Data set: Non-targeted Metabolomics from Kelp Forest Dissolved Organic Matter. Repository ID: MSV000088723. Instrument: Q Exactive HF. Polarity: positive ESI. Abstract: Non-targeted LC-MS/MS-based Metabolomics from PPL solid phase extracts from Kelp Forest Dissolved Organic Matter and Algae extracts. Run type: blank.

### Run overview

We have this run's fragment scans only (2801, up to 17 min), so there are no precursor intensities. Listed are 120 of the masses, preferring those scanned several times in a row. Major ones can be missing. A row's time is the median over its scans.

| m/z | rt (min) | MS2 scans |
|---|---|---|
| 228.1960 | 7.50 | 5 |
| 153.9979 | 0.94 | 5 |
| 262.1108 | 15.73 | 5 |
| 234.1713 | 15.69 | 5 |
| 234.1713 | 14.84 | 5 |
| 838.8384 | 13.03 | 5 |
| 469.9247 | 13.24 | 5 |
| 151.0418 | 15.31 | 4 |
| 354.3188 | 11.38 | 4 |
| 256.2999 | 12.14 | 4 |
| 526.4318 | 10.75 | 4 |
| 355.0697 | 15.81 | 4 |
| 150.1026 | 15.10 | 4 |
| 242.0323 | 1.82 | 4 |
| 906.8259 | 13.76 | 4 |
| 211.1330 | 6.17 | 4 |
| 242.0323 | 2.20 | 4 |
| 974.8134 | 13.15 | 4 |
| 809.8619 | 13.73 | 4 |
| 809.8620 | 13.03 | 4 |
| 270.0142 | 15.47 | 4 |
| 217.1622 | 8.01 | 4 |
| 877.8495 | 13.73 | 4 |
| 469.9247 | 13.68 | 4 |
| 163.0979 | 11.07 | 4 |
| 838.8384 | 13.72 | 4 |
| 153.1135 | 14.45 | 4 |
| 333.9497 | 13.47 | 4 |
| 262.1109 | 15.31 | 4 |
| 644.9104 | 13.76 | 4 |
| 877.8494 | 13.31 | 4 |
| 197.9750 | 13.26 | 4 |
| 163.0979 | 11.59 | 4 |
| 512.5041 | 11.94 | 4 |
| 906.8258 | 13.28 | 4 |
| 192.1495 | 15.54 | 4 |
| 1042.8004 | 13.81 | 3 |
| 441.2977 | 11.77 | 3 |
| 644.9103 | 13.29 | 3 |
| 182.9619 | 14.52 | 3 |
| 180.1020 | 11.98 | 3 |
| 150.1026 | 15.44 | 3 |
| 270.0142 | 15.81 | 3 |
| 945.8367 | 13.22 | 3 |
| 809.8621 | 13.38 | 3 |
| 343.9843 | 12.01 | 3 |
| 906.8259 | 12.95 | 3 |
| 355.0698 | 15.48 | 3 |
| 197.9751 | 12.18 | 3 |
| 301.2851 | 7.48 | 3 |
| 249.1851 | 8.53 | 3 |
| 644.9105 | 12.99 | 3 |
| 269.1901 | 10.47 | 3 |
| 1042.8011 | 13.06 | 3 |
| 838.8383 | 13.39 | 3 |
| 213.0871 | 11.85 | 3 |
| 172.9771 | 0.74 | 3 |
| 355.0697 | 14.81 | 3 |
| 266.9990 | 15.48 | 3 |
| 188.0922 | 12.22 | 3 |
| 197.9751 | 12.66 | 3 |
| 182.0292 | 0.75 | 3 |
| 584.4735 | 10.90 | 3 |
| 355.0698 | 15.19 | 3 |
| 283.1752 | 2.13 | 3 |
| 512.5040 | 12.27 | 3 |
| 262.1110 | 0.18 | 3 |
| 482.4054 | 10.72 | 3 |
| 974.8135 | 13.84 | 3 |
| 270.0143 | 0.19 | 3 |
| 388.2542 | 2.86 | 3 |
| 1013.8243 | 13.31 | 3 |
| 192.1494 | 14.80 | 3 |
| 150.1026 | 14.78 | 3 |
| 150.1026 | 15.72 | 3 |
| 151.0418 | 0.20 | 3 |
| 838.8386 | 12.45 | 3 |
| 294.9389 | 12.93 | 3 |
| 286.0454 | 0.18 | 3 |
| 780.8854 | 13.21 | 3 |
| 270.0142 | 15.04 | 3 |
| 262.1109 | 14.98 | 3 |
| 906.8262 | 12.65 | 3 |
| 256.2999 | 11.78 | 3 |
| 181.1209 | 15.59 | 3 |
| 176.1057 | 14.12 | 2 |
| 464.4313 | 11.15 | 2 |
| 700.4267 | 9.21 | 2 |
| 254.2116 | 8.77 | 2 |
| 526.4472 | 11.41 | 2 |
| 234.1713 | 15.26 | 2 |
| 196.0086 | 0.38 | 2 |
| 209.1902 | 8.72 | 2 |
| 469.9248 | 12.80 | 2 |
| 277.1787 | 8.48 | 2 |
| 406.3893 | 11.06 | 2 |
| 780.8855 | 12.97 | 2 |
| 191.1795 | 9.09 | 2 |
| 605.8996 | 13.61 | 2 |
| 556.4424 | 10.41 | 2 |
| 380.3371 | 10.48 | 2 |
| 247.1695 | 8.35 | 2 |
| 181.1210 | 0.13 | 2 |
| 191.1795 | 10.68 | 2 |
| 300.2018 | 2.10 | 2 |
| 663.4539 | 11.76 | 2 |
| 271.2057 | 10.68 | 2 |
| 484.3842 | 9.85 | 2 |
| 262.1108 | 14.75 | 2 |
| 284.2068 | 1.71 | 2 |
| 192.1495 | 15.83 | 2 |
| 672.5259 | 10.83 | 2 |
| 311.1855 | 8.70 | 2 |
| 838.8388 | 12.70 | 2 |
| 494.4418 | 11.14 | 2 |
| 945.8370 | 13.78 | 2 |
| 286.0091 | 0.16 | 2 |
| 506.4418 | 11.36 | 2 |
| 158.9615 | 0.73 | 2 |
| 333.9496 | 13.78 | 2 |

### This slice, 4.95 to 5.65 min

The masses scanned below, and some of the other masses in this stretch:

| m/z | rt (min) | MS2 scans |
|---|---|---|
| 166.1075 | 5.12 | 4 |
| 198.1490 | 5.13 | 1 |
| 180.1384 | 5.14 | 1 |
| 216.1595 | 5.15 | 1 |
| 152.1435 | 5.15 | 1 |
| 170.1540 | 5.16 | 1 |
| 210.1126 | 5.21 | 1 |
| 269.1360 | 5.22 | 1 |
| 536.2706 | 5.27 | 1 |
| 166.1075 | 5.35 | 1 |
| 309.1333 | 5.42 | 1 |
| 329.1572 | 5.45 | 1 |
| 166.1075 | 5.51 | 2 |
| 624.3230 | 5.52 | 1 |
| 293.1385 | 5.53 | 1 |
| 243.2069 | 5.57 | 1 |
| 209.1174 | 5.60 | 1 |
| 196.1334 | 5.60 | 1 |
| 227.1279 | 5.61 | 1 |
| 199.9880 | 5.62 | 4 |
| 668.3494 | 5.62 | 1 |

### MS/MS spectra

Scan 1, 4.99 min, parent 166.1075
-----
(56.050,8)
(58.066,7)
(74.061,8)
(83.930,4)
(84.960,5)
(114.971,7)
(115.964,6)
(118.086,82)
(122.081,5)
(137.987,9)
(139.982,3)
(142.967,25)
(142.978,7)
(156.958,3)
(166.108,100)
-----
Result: The ion is C6H16NO4+. (p = 1.00).
Peaks:
  56.050 C3H6N+
  58.066 C3H8N+
  74.061 C3H8NO+ (C3H8O3 lost)
  118.086 C5H12NO2+ (CH4O2 lost)
  122.081 C4H12NO3+ (C2H4O lost)
  166.108 C6H16NO4+ (precursor)
Candidates for C6H15NO4 [M+H]+, with the chance of each:
  0.45 2-hydroxy-N,N-bis(2-hydroxyethyl)ethanamine oxide, [O-][N+](CCO)(CCO)CCO
  0.55 something else

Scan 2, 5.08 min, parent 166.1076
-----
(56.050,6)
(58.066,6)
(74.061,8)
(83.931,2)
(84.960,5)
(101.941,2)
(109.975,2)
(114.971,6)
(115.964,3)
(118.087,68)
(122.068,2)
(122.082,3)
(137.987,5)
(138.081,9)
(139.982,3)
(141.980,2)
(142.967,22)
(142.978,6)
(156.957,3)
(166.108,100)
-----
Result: The ion is C6H16NO4+. (p = 1.00).
Peaks:
  56.050 C3H6N+
  58.066 C3H8N+
  74.061 C3H8NO+ (C3H8O3 lost)
  118.087 C5H12NO2+ (CH4O2 lost)
  122.082 C4H12NO3+ (C2H4O lost)
  166.108 C6H16NO4+ (precursor)
Candidates for C6H15NO4 [M+H]+, with the chance of each:
  0.45 2-hydroxy-N,N-bis(2-hydroxyethyl)ethanamine oxide, [O-][N+](CCO)(CCO)CCO
  0.55 something else

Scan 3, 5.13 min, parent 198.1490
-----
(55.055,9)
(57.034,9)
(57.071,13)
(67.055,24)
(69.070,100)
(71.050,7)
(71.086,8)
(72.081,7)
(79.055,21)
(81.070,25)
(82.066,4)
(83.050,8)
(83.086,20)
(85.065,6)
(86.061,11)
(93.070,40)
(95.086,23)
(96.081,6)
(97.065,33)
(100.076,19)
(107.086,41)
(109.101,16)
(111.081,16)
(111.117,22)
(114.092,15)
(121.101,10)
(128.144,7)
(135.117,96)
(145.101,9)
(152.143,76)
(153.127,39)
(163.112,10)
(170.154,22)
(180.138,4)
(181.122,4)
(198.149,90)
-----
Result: The ion is C11H20NO2+. (p = 1.00).
Peaks:
  55.055 C4H7+
  57.034 C3H5O+
  57.071 C4H9+
  67.055 C5H7+
  69.070 C5H9+
  71.050 C4H7O+
  71.086 C5H11+
  72.081 C4H10N+
  79.055 C6H7+
  81.070 C6H9+
  82.066 C5H8N+
  83.050 C5H7O+
  83.086 C6H11+
  85.065 C5H9O+
  86.061 C4H8NO+
  93.070 C7H9+
  95.086 C7H11+
  96.081 C6H10N+
  97.065 C6H9O+
  100.076 C5H10NO+ (C6H10O lost)
  107.086 C8H11+ (C3H9NO2 lost)
  109.101 C8H13+ (C3H7NO2 lost)
  111.081 C7H11O+ (C4H9NO lost)
  111.117 C8H15+ (C3H5NO2 lost)
  114.092 C6H12NO+ (C5H8O lost)
  121.101 C9H13+ (C2H7NO2 lost)
  128.144 C8H18N+ (C3H2O2 lost)
  135.117 C10H15+ (CH5NO2 lost)
  145.101 C11H13+ (2 H2O + NH3 lost)
  152.143 C10H18N+ (CH2O2 lost)
  153.127 C10H17O+ (CH3NO lost)
  163.112 C11H15O+ (H2O + NH3 lost)
  170.154 C10H20NO+ (CO lost)
  180.138 C11H18NO+ (H2O lost)
  181.122 C11H17O2+ (NH3 lost)
  198.149 C11H20NO2+ (precursor)

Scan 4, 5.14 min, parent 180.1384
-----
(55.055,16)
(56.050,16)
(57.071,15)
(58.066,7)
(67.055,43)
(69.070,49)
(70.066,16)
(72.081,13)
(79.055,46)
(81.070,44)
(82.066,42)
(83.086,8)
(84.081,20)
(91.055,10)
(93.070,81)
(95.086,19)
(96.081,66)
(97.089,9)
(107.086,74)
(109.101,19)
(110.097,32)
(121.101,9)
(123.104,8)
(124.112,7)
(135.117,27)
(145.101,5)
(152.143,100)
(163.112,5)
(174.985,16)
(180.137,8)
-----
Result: The ion is C11H18NO+. Possibly formed in the source. (p = 1.00).
Peaks:
  55.055 C4H7+
  56.050 C3H6N+
  57.071 C4H9+
  58.066 C3H8N+
  67.055 C5H7+
  69.070 C5H9+
  70.066 C4H8N+
  72.081 C4H10N+
  79.055 C6H7+
  81.070 C6H9+ (C5H9NO lost)
  82.066 C5H8N+ (C6H10O lost)
  83.086 C6H11+ (C5H7NO lost)
  84.081 C5H10N+ (C6H8O lost)
  91.055 C7H7+ (C4H11NO lost)
  93.070 C7H9+ (C4H9NO lost)
  95.086 C7H11+ (C4H7NO lost)
  96.081 C6H10N+ (C5H8O lost)
  107.086 C8H11+ (C3H7NO lost)
  109.101 C8H13+ (C3H5NO lost)
  110.097 C7H12N+ (C4H6O lost)
  121.101 C9H13+ (C2H5NO lost)
  124.112 C8H14N+ (C3H4O lost)
  135.117 C10H15+ (CH3NO lost)
  145.101 C11H13+ (H2O + NH3 lost)
  152.143 C10H18N+ (CO lost)
  163.112 C11H15O+ (NH3 lost)
  180.137 C11H18NO+ (precursor)

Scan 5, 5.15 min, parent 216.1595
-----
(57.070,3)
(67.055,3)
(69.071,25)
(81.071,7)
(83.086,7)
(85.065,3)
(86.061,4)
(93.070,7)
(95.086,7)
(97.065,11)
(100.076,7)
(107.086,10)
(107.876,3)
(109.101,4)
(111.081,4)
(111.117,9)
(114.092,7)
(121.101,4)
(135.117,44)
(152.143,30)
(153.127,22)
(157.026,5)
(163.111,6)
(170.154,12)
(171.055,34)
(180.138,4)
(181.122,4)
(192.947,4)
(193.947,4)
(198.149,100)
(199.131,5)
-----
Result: Ion C11H22NO3+, likely [M+H]+ of C11H21NO3; structure open. (p = 0.97).
Peaks:
  69.071 C5H9+
  81.071 C6H9+
  83.086 C6H11+
  93.070 C7H9+
  95.086 C7H11+
  97.065 C6H9O+
  100.076 C5H10NO+
  107.086 C8H11+
  111.081 C7H11O+
  111.117 C8H15+
  114.092 C6H12NO+
  135.117 C10H15+
  152.143 C10H18N+ (CH2O2 + H2O lost)
  153.127 C10H17O+ (CH5NO2 lost)
  163.111 C11H15O+ (2 H2O + NH3 lost)
  170.154 C10H20NO+ (CH2O2 lost)
  180.138 C11H18NO+ (2 H2O lost)
  181.122 C11H17O2+ (H2O + NH3 lost)
  198.149 C11H20NO2+ (H2O lost)
Candidates for C11H21NO3 [M+H]+, with the chance of each:
  0.19 11-amino-11-oxoundecanoic acid, NC(=O)CCCCCCCCCC(=O)O (in silico)
  0.03 11-amino-2-oxoundecanoic acid, NCCCCCCCCCC(=O)C(=O)O
  0.78 something else

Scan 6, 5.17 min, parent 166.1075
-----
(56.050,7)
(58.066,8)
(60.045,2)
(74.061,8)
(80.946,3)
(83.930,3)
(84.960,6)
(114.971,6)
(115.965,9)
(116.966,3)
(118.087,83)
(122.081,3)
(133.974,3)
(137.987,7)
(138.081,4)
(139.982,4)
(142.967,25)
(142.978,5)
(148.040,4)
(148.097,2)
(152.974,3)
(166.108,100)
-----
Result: The ion is C6H16NO4+. (p = 1.00).
Peaks:
  56.050 C3H6N+
  58.066 C3H8N+
  74.061 C3H8NO+ (C3H8O3 lost)
  118.087 C5H12NO2+ (CH4O2 lost)
  122.081 C4H12NO3+ (C2H4O lost)
  166.108 C6H16NO4+ (precursor)
Candidates for C6H15NO4 [M+H]+, with the chance of each:
  0.45 2-hydroxy-N,N-bis(2-hydroxyethyl)ethanamine oxide, [O-][N+](CCO)(CCO)CCO
  0.55 something else

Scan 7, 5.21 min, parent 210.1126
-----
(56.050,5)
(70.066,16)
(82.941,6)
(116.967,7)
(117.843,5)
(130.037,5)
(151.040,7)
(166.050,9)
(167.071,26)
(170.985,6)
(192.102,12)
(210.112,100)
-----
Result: The ion is C11H16NO3+. (p = 0.97).
Peaks:
  56.050 C3H6N+
  70.066 C4H8N+
  151.040 C8H7O3+ (C3H9N lost)
  166.050 C8H8NO3+ (C3H8 lost)
  167.071 C9H11O3+ (C2H5N lost)
  192.102 C11H14NO2+ (H2O lost)
  210.112 C11H16NO3+ (precursor)

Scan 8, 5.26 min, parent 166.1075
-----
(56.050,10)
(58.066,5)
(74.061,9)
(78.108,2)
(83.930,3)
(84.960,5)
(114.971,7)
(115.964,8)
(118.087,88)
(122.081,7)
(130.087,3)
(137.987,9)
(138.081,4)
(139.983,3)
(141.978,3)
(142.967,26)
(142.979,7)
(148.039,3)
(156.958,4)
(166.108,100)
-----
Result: The ion is C6H16NO4+. (p = 1.00).
Peaks:
  56.050 C3H6N+
  58.066 C3H8N+
  74.061 C3H8NO+ (C3H8O3 lost)
  118.087 C5H12NO2+ (CH4O2 lost)
  122.081 C4H12NO3+ (C2H4O lost)
  166.108 C6H16NO4+ (precursor)
Candidates for C6H15NO4 [M+H]+, with the chance of each:
  0.45 2-hydroxy-N,N-bis(2-hydroxyethyl)ethanamine oxide, [O-][N+](CCO)(CCO)CCO
  0.55 something else

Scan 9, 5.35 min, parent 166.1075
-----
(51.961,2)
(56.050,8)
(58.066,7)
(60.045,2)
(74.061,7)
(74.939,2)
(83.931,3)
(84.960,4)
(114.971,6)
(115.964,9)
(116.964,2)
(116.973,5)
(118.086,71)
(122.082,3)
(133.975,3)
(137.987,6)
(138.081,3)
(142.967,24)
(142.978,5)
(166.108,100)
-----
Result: The ion is C6H16NO4+. (p = 0.93).
Peaks:
  56.050 C3H6N+
  58.066 C3H8N+
  74.061 C3H8NO+ (C3H8O3 lost)
  118.086 C5H12NO2+ (CH4O2 lost)
  122.082 C4H12NO3+ (C2H4O lost)
  166.108 C6H16NO4+ (precursor)
Candidates for C6H15NO4 [M+H]+, with the chance of each:
  0.48 2-hydroxy-N,N-bis(2-hydroxyethyl)ethanamine oxide, [O-][N+](CCO)(CCO)CCO
  0.52 something else

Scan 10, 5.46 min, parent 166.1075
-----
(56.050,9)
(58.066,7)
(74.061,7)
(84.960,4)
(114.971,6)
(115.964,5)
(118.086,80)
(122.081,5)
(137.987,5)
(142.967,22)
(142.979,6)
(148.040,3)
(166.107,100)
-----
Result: The ion is C6H16NO4+. (p = 1.00).
Peaks:
  56.050 C3H6N+
  58.066 C3H8N+
  74.061 C3H8NO+ (C3H8O3 lost)
  118.086 C5H12NO2+ (CH4O2 lost)
  122.081 C4H12NO3+ (C2H4O lost)
  166.107 C6H16NO4+ (precursor)
Candidates for C6H15NO4 [M+H]+, with the chance of each:
  0.45 2-hydroxy-N,N-bis(2-hydroxyethyl)ethanamine oxide, [O-][N+](CCO)(CCO)CCO
  0.55 something else

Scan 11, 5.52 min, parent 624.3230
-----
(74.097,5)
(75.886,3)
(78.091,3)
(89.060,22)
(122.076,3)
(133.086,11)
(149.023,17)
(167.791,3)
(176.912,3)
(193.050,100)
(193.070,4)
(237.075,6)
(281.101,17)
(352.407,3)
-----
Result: Tentatively O=C(OCCOCCOCCOCCOCCO)c1ccc(C(=O)OCCOCCOCCOCCOCCO)cc1 or a related isomer (C28H46O14, [M+NH4]+). (p = 0.50). Likely class: Benzene and substituted derivatives.
Peaks:
  89.060 C4H9O2+
  133.086 C6H13O3+
  149.023 C8H5O3+
  193.050 C10H9O4+
Candidates for C28H46O14 [M+NH4]+, with the chance of each:
  0.33 O=C(OCCOCCOCCOCCOCCO)c1ccc(C(=O)OCCOCCOCCOCCOCCO)cc1
  0.04 O=C(OCCOCCOCCOCCOCCO)c1ccccc1C(=O)OCCOCCOCCOCCOCCO (in silico)
  0.63 something else

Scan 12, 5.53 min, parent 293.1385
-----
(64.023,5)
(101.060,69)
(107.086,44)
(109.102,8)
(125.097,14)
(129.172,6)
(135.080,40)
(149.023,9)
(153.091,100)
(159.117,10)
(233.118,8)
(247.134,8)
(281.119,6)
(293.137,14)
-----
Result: Ion C16H21O5+, likely [M+H]+ of C16H20O5; structure open. (p = 0.88).
Peaks:
  101.060 C5H9O2+
  107.086 C8H11+
  109.102 C8H13+
  125.097 C8H13O+
  135.080 C9H11O+
  149.023 C8H5O3+
  153.091 C9H13O2+
  159.117 C12H15+
  233.118 C14H17O3+ (C2H4O2 lost)
  247.134 C15H19O3+ (CH2O2 lost)
  293.137 C16H21O5+ (precursor)

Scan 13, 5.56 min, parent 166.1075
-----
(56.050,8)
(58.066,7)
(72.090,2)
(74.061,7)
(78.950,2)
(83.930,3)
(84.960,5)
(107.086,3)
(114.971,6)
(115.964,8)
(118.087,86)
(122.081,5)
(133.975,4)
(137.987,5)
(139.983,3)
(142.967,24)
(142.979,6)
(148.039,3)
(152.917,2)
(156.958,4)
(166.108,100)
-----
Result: The ion is C6H16NO4+. (p = 1.00).
Peaks:
  56.050 C3H6N+
  58.066 C3H8N+
  74.061 C3H8NO+ (C3H8O3 lost)
  118.087 C5H12NO2+ (CH4O2 lost)
  122.081 C4H12NO3+ (C2H4O lost)
  166.108 C6H16NO4+ (precursor)
Candidates for C6H15NO4 [M+H]+, with the chance of each:
  0.45 2-hydroxy-N,N-bis(2-hydroxyethyl)ethanamine oxide, [O-][N+](CCO)(CCO)CCO
  0.55 something else

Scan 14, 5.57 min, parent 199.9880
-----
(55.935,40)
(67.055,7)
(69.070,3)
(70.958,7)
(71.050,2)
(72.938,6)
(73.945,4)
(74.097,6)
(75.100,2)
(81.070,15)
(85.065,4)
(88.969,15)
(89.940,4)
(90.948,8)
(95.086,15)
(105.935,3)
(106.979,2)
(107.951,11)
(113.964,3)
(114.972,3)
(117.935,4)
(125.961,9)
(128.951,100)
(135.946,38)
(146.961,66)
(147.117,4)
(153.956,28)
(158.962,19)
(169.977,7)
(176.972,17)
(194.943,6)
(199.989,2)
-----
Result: Reads as inorganic or metal-containing ion. (p = 0.80)

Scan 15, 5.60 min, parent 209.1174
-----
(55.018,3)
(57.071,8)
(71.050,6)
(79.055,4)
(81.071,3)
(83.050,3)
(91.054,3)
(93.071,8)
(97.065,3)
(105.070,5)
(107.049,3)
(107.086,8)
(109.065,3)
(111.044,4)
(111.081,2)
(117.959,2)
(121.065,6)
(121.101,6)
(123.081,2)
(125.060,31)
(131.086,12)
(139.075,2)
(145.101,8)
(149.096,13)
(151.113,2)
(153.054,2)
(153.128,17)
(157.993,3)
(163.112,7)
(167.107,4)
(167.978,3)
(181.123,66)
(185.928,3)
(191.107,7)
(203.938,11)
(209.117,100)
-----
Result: The ion is C12H17O3+. (p = 0.99).
Peaks:
  55.018 C3H3O+
  57.071 C4H9+
  71.050 C4H7O+
  79.055 C6H7+
  81.071 C6H9+
  83.050 C5H7O+
  91.054 C7H7+
  93.071 C7H9+
  97.065 C6H9O+
  105.070 C8H9+
  107.049 C7H7O+
  107.086 C8H11+
  109.065 C7H9O+
  111.044 C6H7O2+ (C6H10O lost)
  121.065 C8H9O+ (C4H8O2 lost)
  121.101 C9H13+ (C3H4O3 lost)
  125.060 C7H9O2+ (C5H8O lost)
  131.086 C10H11+ (C2H6O3 lost)
  145.101 C11H13+ (CH2O2 + H2O lost)
  149.096 C10H13O+ (C2H4O2 lost)
  153.128 C10H17O+ (C2O2 lost)
  163.112 C11H15O+ (CH2O2 lost)
  167.107 C10H15O2+ (C2H2O lost)
  181.123 C11H17O2+ (CO lost)
  191.107 C12H15O2+ (H2O lost)
  209.117 C12H17O3+ (precursor)

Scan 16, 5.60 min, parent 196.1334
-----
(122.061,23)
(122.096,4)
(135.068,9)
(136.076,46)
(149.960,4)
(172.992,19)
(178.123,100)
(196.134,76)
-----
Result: The ion is C11H18NO2+. (p = 1.00).
Peaks:
  122.061 C7H8NO+ (C4H10O lost)
  136.076 C8H10NO+ (C3H8O lost)
  178.123 C11H16NO+ (H2O lost)
  196.134 C11H18NO2+ (precursor)

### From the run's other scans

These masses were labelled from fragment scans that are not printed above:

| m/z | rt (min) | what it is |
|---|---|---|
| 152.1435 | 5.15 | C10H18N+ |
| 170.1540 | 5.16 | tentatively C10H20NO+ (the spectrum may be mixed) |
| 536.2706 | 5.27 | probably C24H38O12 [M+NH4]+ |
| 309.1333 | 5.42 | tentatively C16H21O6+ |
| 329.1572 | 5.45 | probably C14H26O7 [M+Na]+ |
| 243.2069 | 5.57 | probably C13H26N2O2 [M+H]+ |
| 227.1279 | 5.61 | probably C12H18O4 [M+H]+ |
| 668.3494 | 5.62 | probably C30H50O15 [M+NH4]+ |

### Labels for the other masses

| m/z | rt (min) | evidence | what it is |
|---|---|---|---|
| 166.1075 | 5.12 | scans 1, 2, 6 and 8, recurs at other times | C6H16NO4+ (perhaps background, or a peak's tail) |
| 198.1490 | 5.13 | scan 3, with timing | probably [M+H-H2O]+ of the molecule that gives 216.1595 (C11H21NO3) |
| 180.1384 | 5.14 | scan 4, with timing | probably [M+H-2H2O]+ of the molecule that gives 216.1595 (C11H21NO3) |
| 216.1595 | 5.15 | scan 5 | probably C11H21NO3 [M+H]+ |
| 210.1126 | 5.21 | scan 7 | C11H16NO3+ |
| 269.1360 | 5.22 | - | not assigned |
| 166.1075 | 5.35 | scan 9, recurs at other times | C6H16NO4+ (perhaps background, or a peak's tail) |
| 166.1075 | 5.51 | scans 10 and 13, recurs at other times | C6H16NO4+ (perhaps background, or a peak's tail) |
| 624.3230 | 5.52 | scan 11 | tentatively O=C(OCCOCCOCCOCCOCCO)c1ccc(C(=O)OCCOCCOCCOCCOCCO)cc1 or an isomer, C28H46O14 [M+NH4]+, usually a lab contaminant |
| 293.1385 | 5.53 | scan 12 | probably C16H20O5 [M+H]+ |
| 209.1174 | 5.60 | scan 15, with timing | probably [M+H-H2O]+ of the molecule that gives 227.1279 (C12H18O4) |
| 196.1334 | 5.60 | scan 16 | C11H18NO2+ |
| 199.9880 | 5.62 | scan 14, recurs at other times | probably an inorganic or metal-containing ion (perhaps background, or a peak's tail) |

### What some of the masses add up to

- At 5.15 min, 3 masses probably come from one molecule, C11H21NO3: 216.1595 [M+H]+, 198.1490 [M+H-H2O]+ and 180.1384 [M+H-2H2O]+.
- At 5.61 min, 2 masses probably come from one molecule, C12H18O4: 227.1279 [M+H]+ and 209.1174 [M+H-H2O]+.